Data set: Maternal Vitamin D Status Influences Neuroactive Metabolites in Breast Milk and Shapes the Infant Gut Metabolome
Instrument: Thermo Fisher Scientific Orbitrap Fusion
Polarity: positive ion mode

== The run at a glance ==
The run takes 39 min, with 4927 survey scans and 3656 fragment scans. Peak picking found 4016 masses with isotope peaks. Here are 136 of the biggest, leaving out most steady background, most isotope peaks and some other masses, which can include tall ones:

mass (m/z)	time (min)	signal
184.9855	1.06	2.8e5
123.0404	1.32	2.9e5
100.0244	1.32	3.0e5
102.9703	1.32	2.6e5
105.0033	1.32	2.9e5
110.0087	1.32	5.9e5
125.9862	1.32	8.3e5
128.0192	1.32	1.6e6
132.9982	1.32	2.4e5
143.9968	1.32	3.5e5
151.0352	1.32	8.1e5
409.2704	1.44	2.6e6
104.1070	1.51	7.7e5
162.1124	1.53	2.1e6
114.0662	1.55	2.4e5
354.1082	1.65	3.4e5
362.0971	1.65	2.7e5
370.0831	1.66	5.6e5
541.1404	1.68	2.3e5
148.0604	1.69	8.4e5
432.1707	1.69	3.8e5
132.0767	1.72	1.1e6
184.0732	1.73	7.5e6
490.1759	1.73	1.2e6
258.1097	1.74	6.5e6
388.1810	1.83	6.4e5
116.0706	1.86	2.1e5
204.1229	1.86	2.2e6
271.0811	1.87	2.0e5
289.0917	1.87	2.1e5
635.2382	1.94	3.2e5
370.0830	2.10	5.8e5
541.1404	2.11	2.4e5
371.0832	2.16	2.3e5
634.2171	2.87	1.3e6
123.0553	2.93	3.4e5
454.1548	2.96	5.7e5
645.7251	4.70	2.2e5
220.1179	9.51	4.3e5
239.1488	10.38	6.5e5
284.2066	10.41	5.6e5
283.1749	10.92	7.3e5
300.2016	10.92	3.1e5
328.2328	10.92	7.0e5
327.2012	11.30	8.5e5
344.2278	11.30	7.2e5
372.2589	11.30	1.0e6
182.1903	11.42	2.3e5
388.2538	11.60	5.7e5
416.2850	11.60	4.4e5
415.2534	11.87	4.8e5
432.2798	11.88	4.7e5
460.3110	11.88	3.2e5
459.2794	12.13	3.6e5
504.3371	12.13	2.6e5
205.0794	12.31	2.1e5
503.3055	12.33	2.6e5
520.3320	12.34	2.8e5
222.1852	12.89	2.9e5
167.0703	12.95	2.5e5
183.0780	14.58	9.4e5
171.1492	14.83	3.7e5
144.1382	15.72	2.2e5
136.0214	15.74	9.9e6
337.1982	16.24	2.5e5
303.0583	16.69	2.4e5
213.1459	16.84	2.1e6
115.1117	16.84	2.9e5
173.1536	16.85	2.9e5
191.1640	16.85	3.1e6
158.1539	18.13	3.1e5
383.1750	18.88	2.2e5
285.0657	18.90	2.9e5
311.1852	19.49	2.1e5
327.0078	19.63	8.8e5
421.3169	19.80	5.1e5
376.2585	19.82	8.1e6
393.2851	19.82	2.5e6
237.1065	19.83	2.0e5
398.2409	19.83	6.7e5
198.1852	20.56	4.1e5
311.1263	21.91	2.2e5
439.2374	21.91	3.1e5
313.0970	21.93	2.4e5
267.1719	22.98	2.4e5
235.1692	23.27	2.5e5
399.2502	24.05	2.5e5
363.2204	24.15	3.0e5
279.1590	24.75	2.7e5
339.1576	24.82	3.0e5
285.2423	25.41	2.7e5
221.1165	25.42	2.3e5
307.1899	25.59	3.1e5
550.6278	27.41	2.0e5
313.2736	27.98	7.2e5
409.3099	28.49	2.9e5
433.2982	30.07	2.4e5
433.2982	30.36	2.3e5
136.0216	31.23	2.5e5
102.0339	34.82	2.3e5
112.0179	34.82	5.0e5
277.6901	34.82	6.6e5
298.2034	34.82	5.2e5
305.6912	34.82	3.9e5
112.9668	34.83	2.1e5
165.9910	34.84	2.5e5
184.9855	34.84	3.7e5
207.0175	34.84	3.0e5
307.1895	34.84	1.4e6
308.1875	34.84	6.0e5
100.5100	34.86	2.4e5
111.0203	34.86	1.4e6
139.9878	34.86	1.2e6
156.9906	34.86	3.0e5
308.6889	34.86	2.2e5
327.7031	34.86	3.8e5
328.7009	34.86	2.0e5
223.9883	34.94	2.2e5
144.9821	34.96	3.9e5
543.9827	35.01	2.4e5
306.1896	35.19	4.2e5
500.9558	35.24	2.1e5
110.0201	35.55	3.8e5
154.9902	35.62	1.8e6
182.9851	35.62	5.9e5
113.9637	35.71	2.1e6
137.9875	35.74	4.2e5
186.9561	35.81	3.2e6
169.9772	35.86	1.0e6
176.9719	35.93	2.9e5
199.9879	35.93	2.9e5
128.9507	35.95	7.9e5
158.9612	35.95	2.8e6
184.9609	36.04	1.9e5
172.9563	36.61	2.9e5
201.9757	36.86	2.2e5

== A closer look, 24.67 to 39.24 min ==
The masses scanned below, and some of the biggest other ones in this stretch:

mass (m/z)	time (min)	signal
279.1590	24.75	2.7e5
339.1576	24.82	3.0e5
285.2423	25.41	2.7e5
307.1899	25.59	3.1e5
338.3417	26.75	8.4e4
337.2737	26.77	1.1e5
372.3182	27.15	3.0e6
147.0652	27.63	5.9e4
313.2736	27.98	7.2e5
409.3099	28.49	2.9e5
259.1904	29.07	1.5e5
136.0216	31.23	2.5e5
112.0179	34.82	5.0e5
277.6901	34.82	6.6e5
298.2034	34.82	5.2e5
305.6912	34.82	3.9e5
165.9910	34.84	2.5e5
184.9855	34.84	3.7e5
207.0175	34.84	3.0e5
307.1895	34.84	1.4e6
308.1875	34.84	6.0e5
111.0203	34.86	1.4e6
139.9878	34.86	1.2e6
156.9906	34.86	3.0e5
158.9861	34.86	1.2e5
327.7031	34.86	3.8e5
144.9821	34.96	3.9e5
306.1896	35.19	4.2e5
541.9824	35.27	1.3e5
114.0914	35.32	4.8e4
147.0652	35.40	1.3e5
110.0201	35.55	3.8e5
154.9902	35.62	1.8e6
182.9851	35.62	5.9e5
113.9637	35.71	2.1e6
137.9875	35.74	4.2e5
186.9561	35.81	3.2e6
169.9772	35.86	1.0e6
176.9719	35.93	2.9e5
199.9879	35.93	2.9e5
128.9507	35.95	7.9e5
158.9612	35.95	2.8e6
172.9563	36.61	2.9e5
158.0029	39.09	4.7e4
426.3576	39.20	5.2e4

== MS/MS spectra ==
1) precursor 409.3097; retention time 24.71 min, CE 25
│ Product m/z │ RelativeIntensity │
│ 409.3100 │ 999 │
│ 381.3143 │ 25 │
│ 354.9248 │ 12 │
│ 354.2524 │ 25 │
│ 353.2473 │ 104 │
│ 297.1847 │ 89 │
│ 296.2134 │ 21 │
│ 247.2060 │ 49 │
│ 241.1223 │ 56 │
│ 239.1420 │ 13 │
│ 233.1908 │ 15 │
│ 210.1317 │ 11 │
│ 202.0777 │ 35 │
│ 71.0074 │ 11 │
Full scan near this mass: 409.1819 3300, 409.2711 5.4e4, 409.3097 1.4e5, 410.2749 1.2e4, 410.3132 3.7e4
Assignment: Ion formula C28H41O2+; adduct and structure open. Confidence 0.94.
Peak formulas, by exact mass: 233.1908: C16H25O+ | 239.1420: C17H19O+ | 241.1223: C16H17O2+ | 247.2060: C17H27O+ | 296.2134: C21H28O+• | 297.1847: C20H25O2+ | 353.2473: C24H33O2+ (loss of C4H8) | 381.3143: C27H41O+ (loss of CO) | 409.3100: C28H41O2+ precursor

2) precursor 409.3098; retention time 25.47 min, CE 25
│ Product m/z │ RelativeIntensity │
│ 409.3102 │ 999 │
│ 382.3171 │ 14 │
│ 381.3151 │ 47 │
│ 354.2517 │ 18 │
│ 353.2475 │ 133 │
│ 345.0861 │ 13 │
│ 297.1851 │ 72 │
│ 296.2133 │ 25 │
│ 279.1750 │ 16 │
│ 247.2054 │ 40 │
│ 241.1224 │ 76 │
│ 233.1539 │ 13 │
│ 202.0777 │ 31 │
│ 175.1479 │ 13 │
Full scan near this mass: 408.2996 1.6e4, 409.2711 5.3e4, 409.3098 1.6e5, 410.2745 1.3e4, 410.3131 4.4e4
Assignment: Ion C28H41O2+, likely [M+H]+ of C28H40O2; structure open. Confidence 0.88.
Candidates for C28H40O2 [M+H]+, with the chance of each: CC(C)(C)C1=CC(=C2C=C(C(C)(C)C)C(=O)C(C(C)(C)C)=C2)C=C(C(C)(C)C)C1=O (0.23) | CC(C)(C)C1=CC(=O)C=C(C(C)(C)C)C1=C1C(C(C)(C)C)=CC(=O)C=C1C(C)(C)C (0.08) | CCC(C)C1=CC(=C2C=C(C(C)CC)C(=O)C(C(C)CC)=C2)C=C(C(C)CC)C1=O (0.08) | CC(C)(C)C1=CC(=C2C=C(C(C)(C)C)C(=O)C(C(C)(C)C)=C2)C(=O)C(C(C)(C)C)=C1 (0.05) | CC(C)(C)C1=CC(=C2C(C(C)(C)C)=CC(=O)C=C2C(C)(C)C)C=C(C(C)(C)C)C1=O (0.05) | none of these (0.51)
Peak formulas, by exact mass: 175.1479: C13H19+ | 233.1539: C15H21O2+ | 241.1224: C16H17O2+ | 247.2054: C17H27O+ | 279.1750: C20H23O+ | 296.2133: C21H28O+• | 297.1851: C20H25O2+ | 353.2475: C24H33O2+ (loss of C4H8) | 381.3151: C27H41O+ (loss of CO) | 409.3102: C28H41O2+ precursor

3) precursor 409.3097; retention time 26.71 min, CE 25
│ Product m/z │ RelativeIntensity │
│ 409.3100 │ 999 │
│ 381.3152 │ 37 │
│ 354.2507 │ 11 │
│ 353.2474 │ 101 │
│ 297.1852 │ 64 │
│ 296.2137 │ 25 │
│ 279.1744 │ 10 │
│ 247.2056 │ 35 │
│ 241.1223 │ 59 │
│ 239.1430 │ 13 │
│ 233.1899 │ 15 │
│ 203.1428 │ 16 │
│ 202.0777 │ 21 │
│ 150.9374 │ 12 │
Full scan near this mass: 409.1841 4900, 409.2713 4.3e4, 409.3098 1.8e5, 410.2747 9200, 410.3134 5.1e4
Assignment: Ion C28H41O2+, likely [M+H]+ of C28H40O2; structure open. Confidence 0.89.
Candidates for C28H40O2 [M+H]+, with the chance of each: CC(C)(C)C1=CC(=C2C=C(C(C)(C)C)C(=O)C(C(C)(C)C)=C2)C=C(C(C)(C)C)C1=O (0.24) | CC(C)(C)C1=CC(=O)C=C(C(C)(C)C)C1=C1C(C(C)(C)C)=CC(=O)C=C1C(C)(C)C (0.08) | CCC(C)C1=CC(=C2C=C(C(C)CC)C(=O)C(C(C)CC)=C2)C=C(C(C)CC)C1=O (0.08) | CC(C)(C)C1=CC(=C2C=C(C(C)(C)C)C(=O)C(C(C)(C)C)=C2)C(=O)C(C(C)(C)C)=C1 (0.05) | CC(C)(C)C1=CC(=C2C(C(C)(C)C)=CC(=O)C=C2C(C)(C)C)C=C(C(C)(C)C)C1=O (0.05) | none of these (0.50)
Peak formulas, by exact mass: 203.1428: C14H19O+ | 233.1899: C16H25O+ | 239.1430: C17H19O+ | 241.1223: C16H17O2+ | 247.2056: C17H27O+ | 279.1744: C20H23O+ | 296.2137: C21H28O+• | 297.1852: C20H25O2+ | 353.2474: C24H33O2+ (loss of C4H8) | 381.3152: C27H41O+ (loss of CO) | 409.3100: C28H41O2+ precursor

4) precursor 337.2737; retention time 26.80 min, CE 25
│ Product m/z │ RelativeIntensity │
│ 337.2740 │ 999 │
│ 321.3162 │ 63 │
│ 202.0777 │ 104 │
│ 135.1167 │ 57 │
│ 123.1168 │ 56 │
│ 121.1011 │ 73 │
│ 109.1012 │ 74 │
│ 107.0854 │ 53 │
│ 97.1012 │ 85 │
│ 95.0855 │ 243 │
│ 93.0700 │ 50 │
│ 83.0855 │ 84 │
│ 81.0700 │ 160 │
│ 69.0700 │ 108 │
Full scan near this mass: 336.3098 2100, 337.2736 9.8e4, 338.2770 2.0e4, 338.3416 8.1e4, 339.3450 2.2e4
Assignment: A weak lead: MG 18:2, C21H38O4, [M+H-H2O]+. Confidence 0.66.
Peak formulas, by exact mass: 69.0700: C5H9+ | 81.0700: C6H9+ | 83.0855: C6H11+ | 93.0700: C7H9+ | 95.0855: C7H11+ | 97.1012: C7H13+ | 107.0854: C8H11+ | 109.1012: C8H13+ | 121.1011: C9H13+ | 123.1168: C9H15+ | 135.1167: C10H15+ | 337.2740: C21H37O3+ precursor

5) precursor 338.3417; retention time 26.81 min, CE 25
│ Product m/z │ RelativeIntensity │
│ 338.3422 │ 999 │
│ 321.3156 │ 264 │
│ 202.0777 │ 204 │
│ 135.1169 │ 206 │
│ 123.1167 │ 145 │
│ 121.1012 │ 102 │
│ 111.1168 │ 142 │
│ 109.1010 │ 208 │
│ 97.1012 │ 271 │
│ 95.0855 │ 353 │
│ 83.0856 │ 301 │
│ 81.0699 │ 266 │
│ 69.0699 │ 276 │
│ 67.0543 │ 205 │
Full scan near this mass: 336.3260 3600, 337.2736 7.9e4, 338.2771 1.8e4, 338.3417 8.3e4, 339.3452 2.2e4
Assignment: Tentative: FA 22:1 amide (C22H43NO, [M+H]+). Belongs to fatty acid amide.
Peak formulas, by exact mass: 67.0543: C5H7+ | 69.0699: C5H9+ | 81.0699: C6H9+ | 83.0856: C6H11+ | 95.0855: C7H11+ | 97.1012: C7H13+ | 109.1010: C8H13+ | 111.1168: C8H15+ | 121.1012: C9H13+ | 123.1167: C9H15+ | 135.1169: C10H15+ | 321.3156: C22H41O+ (loss of NH3) | 338.3422: C22H44NO+ precursor

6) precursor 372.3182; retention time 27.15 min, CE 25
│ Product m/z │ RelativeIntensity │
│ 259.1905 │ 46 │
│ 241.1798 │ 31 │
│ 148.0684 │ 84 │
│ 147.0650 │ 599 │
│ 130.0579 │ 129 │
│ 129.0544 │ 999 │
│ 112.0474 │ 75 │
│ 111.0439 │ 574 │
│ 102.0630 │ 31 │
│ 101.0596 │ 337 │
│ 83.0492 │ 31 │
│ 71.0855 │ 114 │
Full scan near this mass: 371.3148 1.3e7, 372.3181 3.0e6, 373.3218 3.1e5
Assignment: [M+H]+ of C22H42O4, probably Di(2-ethylhexyl) adipate, CCCCC(CC)COC(=O)CCCCC(=O)OCC(CC)CCCC. Confidence 0.81. Likely class: Fatty Acyls. The selected precursor is its M+1 isotope peak.

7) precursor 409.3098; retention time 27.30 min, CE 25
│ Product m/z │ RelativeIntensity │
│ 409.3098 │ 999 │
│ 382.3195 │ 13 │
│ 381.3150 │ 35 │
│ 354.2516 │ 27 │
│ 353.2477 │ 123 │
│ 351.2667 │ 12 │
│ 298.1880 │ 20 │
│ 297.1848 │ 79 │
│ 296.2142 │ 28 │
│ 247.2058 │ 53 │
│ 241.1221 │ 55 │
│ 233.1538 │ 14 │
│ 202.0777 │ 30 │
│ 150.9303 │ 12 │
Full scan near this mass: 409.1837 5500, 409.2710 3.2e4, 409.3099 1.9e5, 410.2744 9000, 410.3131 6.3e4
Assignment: Ion C28H41O2+, likely [M+H]+ of C28H40O2; structure open. Confidence 0.90.
Candidates for C28H40O2 [M+H]+, with the chance of each: CC(C)(C)C1=CC(=C2C=C(C(C)(C)C)C(=O)C(C(C)(C)C)=C2)C=C(C(C)(C)C)C1=O (0.24) | CC(C)(C)C1=CC(=O)C=C(C(C)(C)C)C1=C1C(C(C)(C)C)=CC(=O)C=C1C(C)(C)C (0.08) | CCC(C)C1=CC(=C2C=C(C(C)CC)C(=O)C(C(C)CC)=C2)C=C(C(C)CC)C1=O (0.08) | CC(C)(C)C1=CC(=C2C=C(C(C)(C)C)C(=O)C(C(C)(C)C)=C2)C(=O)C(C(C)(C)C)=C1 (0.05) | CC(C)(C)C1=CC(=C2C(C(C)(C)C)=CC(=O)C=C2C(C)(C)C)C=C(C(C)(C)C)C1=O (0.05) | none of these (0.50)
Peak formulas, by exact mass: 233.1538: C15H21O2+ | 241.1221: C16H17O2+ | 247.2058: C17H27O+ | 296.2142: C21H28O+• | 297.1848: C20H25O2+ | 351.2667: C25H35O+ (loss of C3H6O) | 353.2477: C24H33O2+ (loss of C4H8) | 381.3150: C27H41O+ (loss of CO) | 409.3098: C28H41O2+ precursor

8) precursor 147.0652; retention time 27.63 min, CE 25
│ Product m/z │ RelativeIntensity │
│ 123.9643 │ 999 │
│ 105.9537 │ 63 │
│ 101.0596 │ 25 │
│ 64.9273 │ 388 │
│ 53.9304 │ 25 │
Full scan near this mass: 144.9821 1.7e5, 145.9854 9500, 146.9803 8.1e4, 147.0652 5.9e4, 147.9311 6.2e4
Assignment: Ion formula C6H11O4+; adduct and structure open. Much of the strong signal is not assigned to this ion. The spectrum may be mixed.

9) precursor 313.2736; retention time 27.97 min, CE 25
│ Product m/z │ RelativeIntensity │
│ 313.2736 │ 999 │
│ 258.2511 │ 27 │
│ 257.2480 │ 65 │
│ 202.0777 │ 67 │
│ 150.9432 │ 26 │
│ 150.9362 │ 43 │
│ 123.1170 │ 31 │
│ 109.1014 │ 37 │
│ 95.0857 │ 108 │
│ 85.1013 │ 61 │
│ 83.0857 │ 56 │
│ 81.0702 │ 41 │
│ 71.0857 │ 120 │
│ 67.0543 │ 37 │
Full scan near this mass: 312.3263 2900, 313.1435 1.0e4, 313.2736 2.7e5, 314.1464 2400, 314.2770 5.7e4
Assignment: Ion formula C19H37O3+; adduct and structure open. Confidence 0.97. Likely class: Glycerolipids.
Peak formulas, by exact mass: 67.0543: C5H7+ | 71.0857: C5H11+ | 81.0702: C6H9+ | 83.0857: C6H11+ | 85.1013: C6H13+ | 95.0857: C7H11+ | 109.1014: C8H13+ | 123.1170: C9H15+ | 257.2480: C16H33O2+ (loss of C3H4O) | 313.2736: C19H37O3+ precursor

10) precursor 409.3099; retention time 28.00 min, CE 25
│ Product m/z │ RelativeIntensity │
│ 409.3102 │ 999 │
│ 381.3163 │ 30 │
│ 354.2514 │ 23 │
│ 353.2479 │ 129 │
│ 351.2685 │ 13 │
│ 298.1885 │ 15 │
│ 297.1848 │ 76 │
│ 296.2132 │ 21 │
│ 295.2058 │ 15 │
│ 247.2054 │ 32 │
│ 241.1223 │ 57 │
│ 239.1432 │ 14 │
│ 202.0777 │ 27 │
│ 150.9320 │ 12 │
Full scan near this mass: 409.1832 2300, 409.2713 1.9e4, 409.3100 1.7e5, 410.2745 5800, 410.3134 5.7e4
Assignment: Ion C28H41O2+, likely [M+H]+ of C28H40O2; structure open. Confidence 0.89.
Candidates for C28H40O2 [M+H]+, with the chance of each: CC(C)(C)C1=CC(=C2C=C(C(C)(C)C)C(=O)C(C(C)(C)C)=C2)C=C(C(C)(C)C)C1=O (0.24) | CC(C)(C)C1=CC(=O)C=C(C(C)(C)C)C1=C1C(C(C)(C)C)=CC(=O)C=C1C(C)(C)C (0.08) | CCC(C)C1=CC(=C2C=C(C(C)CC)C(=O)C(C(C)CC)=C2)C=C(C(C)CC)C1=O (0.08) | CC(C)(C)C1=CC(=C2C=C(C(C)(C)C)C(=O)C(C(C)(C)C)=C2)C(=O)C(C(C)(C)C)=C1 (0.05) | CC(C)(C)C1=CC(=C2C(C(C)(C)C)=CC(=O)C=C2C(C)(C)C)C=C(C(C)(C)C)C1=O (0.05) | none of these (0.50)
Peak formulas, by exact mass: 239.1432: C17H19O+ | 241.1223: C16H17O2+ | 247.2054: C17H27O+ | 295.2058: C21H27O+ | 296.2132: C21H28O+• | 297.1848: C20H25O2+ | 351.2685: C25H35O+ (loss of C3H6O) | 353.2479: C24H33O2+ (loss of C4H8) | 381.3163: C27H41O+ (loss of CO) | 409.3102: C28H41O2+ precursor

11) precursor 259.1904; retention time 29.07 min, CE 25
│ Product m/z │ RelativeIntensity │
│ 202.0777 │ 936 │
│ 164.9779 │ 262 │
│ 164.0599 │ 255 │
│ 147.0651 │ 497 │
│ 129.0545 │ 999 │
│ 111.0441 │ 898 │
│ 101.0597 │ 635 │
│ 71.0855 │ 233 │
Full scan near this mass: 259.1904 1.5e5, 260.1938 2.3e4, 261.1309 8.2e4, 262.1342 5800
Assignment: Likely Mono(2-ethylhexyl) adipate, CCCCC(CC)COC(=O)CCCCC(=O)O or a close isomer (C14H26O4, [M+H]+). Confidence 0.78. Likely class: Fatty Acyls.
Candidates for C14H26O4 [M+H]+, with the chance of each: Mono(2-ethylhexyl) adipate, CCCCC(CC)COC(=O)CCCCC(=O)O (0.19) | Diisobutyl adipate, CC(C)COC(=O)CCCCC(=O)OCC(C)C (0.04) | none of these (0.77)
Peak formulas, by exact mass: 71.0855: C5H11+ | 101.0597: C5H9O2+ | 111.0441: C6H7O2+ | 129.0545: C6H9O3+ | 147.0651: C6H11O4+

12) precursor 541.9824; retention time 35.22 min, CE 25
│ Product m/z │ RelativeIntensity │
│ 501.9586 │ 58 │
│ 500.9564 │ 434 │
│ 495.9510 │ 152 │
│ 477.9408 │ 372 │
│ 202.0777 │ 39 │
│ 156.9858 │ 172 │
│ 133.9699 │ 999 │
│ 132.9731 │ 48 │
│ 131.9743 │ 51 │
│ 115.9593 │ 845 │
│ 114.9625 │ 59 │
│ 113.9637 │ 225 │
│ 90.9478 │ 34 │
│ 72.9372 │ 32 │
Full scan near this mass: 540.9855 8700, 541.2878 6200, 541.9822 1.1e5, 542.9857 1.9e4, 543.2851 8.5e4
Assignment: Likely inorganic or metal-containing ion. Confidence 0.80.

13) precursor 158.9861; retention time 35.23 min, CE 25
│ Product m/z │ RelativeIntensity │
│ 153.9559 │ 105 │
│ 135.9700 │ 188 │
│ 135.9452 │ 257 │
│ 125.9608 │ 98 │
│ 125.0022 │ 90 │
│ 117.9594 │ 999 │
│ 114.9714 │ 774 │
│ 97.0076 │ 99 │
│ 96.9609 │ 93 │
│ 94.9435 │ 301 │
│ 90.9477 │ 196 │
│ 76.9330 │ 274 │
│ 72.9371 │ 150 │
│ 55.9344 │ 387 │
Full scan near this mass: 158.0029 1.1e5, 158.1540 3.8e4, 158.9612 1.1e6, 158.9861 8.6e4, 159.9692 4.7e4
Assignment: Likely inorganic or metal-containing ion. Confidence 0.80. The spectrum may be mixed.

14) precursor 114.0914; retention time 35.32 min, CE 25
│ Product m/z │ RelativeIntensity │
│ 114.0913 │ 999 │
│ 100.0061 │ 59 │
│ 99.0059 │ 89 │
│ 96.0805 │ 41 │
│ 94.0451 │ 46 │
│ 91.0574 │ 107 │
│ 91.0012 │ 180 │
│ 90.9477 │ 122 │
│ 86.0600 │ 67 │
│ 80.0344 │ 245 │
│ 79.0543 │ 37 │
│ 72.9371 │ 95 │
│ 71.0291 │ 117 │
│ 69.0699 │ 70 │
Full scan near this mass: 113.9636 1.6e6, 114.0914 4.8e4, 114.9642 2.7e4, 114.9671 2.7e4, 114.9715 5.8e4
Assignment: Ion C6H12NO+, likely [M+H]+ of C6H11NO; structure open. The spectrum may be mixed.

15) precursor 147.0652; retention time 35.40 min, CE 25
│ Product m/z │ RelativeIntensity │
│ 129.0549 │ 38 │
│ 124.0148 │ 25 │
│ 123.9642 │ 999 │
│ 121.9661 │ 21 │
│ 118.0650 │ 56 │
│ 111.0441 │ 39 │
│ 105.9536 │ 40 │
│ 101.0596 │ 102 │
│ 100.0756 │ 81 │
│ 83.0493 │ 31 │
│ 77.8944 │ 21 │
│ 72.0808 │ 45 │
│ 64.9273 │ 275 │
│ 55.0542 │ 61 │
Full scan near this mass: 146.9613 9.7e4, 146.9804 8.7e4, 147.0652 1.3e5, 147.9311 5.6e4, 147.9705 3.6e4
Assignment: Ion formula C6H11O4+; adduct and structure open. Much of the strong signal is not assigned to this ion. The spectrum may be mixed.

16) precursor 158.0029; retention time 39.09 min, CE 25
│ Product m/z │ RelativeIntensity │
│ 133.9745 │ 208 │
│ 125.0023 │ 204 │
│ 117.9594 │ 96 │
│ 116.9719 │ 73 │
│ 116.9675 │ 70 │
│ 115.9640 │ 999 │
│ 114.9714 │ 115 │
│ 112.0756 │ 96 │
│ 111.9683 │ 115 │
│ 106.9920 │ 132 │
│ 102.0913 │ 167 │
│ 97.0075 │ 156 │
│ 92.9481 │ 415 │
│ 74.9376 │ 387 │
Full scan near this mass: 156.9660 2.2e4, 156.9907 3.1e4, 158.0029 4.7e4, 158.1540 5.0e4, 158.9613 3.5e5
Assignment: Likely inorganic or metal-containing ion. Confidence 0.80. The spectrum may be mixed.

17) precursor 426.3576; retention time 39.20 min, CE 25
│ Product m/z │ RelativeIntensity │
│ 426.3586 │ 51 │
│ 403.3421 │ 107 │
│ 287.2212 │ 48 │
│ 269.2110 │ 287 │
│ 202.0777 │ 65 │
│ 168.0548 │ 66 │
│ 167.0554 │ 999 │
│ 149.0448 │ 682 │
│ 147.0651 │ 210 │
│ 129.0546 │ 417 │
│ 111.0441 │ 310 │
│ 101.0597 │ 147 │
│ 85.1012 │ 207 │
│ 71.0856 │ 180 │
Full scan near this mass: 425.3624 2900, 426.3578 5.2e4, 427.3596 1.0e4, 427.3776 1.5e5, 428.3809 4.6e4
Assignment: Likely siloxane background ion. Confidence 0.95.

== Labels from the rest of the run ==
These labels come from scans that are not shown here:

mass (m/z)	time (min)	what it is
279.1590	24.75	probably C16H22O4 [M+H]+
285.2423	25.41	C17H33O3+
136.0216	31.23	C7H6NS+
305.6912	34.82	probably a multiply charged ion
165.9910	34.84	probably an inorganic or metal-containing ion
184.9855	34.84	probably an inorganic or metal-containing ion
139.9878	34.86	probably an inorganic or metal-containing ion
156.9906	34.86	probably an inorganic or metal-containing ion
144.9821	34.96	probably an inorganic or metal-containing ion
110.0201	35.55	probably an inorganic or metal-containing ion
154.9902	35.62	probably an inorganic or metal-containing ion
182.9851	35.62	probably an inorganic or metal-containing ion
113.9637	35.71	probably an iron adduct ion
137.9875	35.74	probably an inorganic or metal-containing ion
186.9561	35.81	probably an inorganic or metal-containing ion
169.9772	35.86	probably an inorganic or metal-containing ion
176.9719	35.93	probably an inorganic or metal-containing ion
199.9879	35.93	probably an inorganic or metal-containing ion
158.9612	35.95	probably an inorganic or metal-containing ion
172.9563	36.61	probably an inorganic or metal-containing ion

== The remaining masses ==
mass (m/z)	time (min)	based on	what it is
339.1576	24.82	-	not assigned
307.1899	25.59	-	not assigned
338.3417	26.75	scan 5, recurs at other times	tentatively FA 22:1 amide or an isomer, C22H43NO [M+H]+, usually a lab contaminant (perhaps background, or a peak's tail)
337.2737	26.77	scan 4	tentatively MG 18:2, C21H38O4 [M+H-H2O]+
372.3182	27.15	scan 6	perhaps an isotope peak of C22H43O4+
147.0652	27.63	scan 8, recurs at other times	probably C6H11O4+ (the spectrum may be mixed) (perhaps background, or a peak's tail)
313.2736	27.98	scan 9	C19H37O3+
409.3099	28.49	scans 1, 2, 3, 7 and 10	probably C28H40O2 [M+H]+
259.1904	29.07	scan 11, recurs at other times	likely Mono(2-ethylhexyl) adipate or an isomer, C14H26O4 [M+H]+, usually a lab contaminant (perhaps background, or a peak's tail)
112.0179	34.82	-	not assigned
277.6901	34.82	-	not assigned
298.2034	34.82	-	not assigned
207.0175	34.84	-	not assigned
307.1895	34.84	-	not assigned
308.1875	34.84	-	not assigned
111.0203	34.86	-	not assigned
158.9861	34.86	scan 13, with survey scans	probably an isotope peak of 156.9906
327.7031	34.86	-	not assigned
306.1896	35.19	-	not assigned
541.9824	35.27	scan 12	probably an inorganic or metal-containing ion
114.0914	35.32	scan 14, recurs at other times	probably C6H11NO [M+H]+ (the spectrum may be mixed) (perhaps background, or a peak's tail)
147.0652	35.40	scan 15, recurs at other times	probably C6H11O4+ (the spectrum may be mixed) (perhaps background, or a peak's tail)
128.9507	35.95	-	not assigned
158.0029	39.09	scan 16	probably an inorganic or metal-containing ion
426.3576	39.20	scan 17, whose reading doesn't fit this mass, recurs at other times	not assigned (perhaps background, or a peak's tail)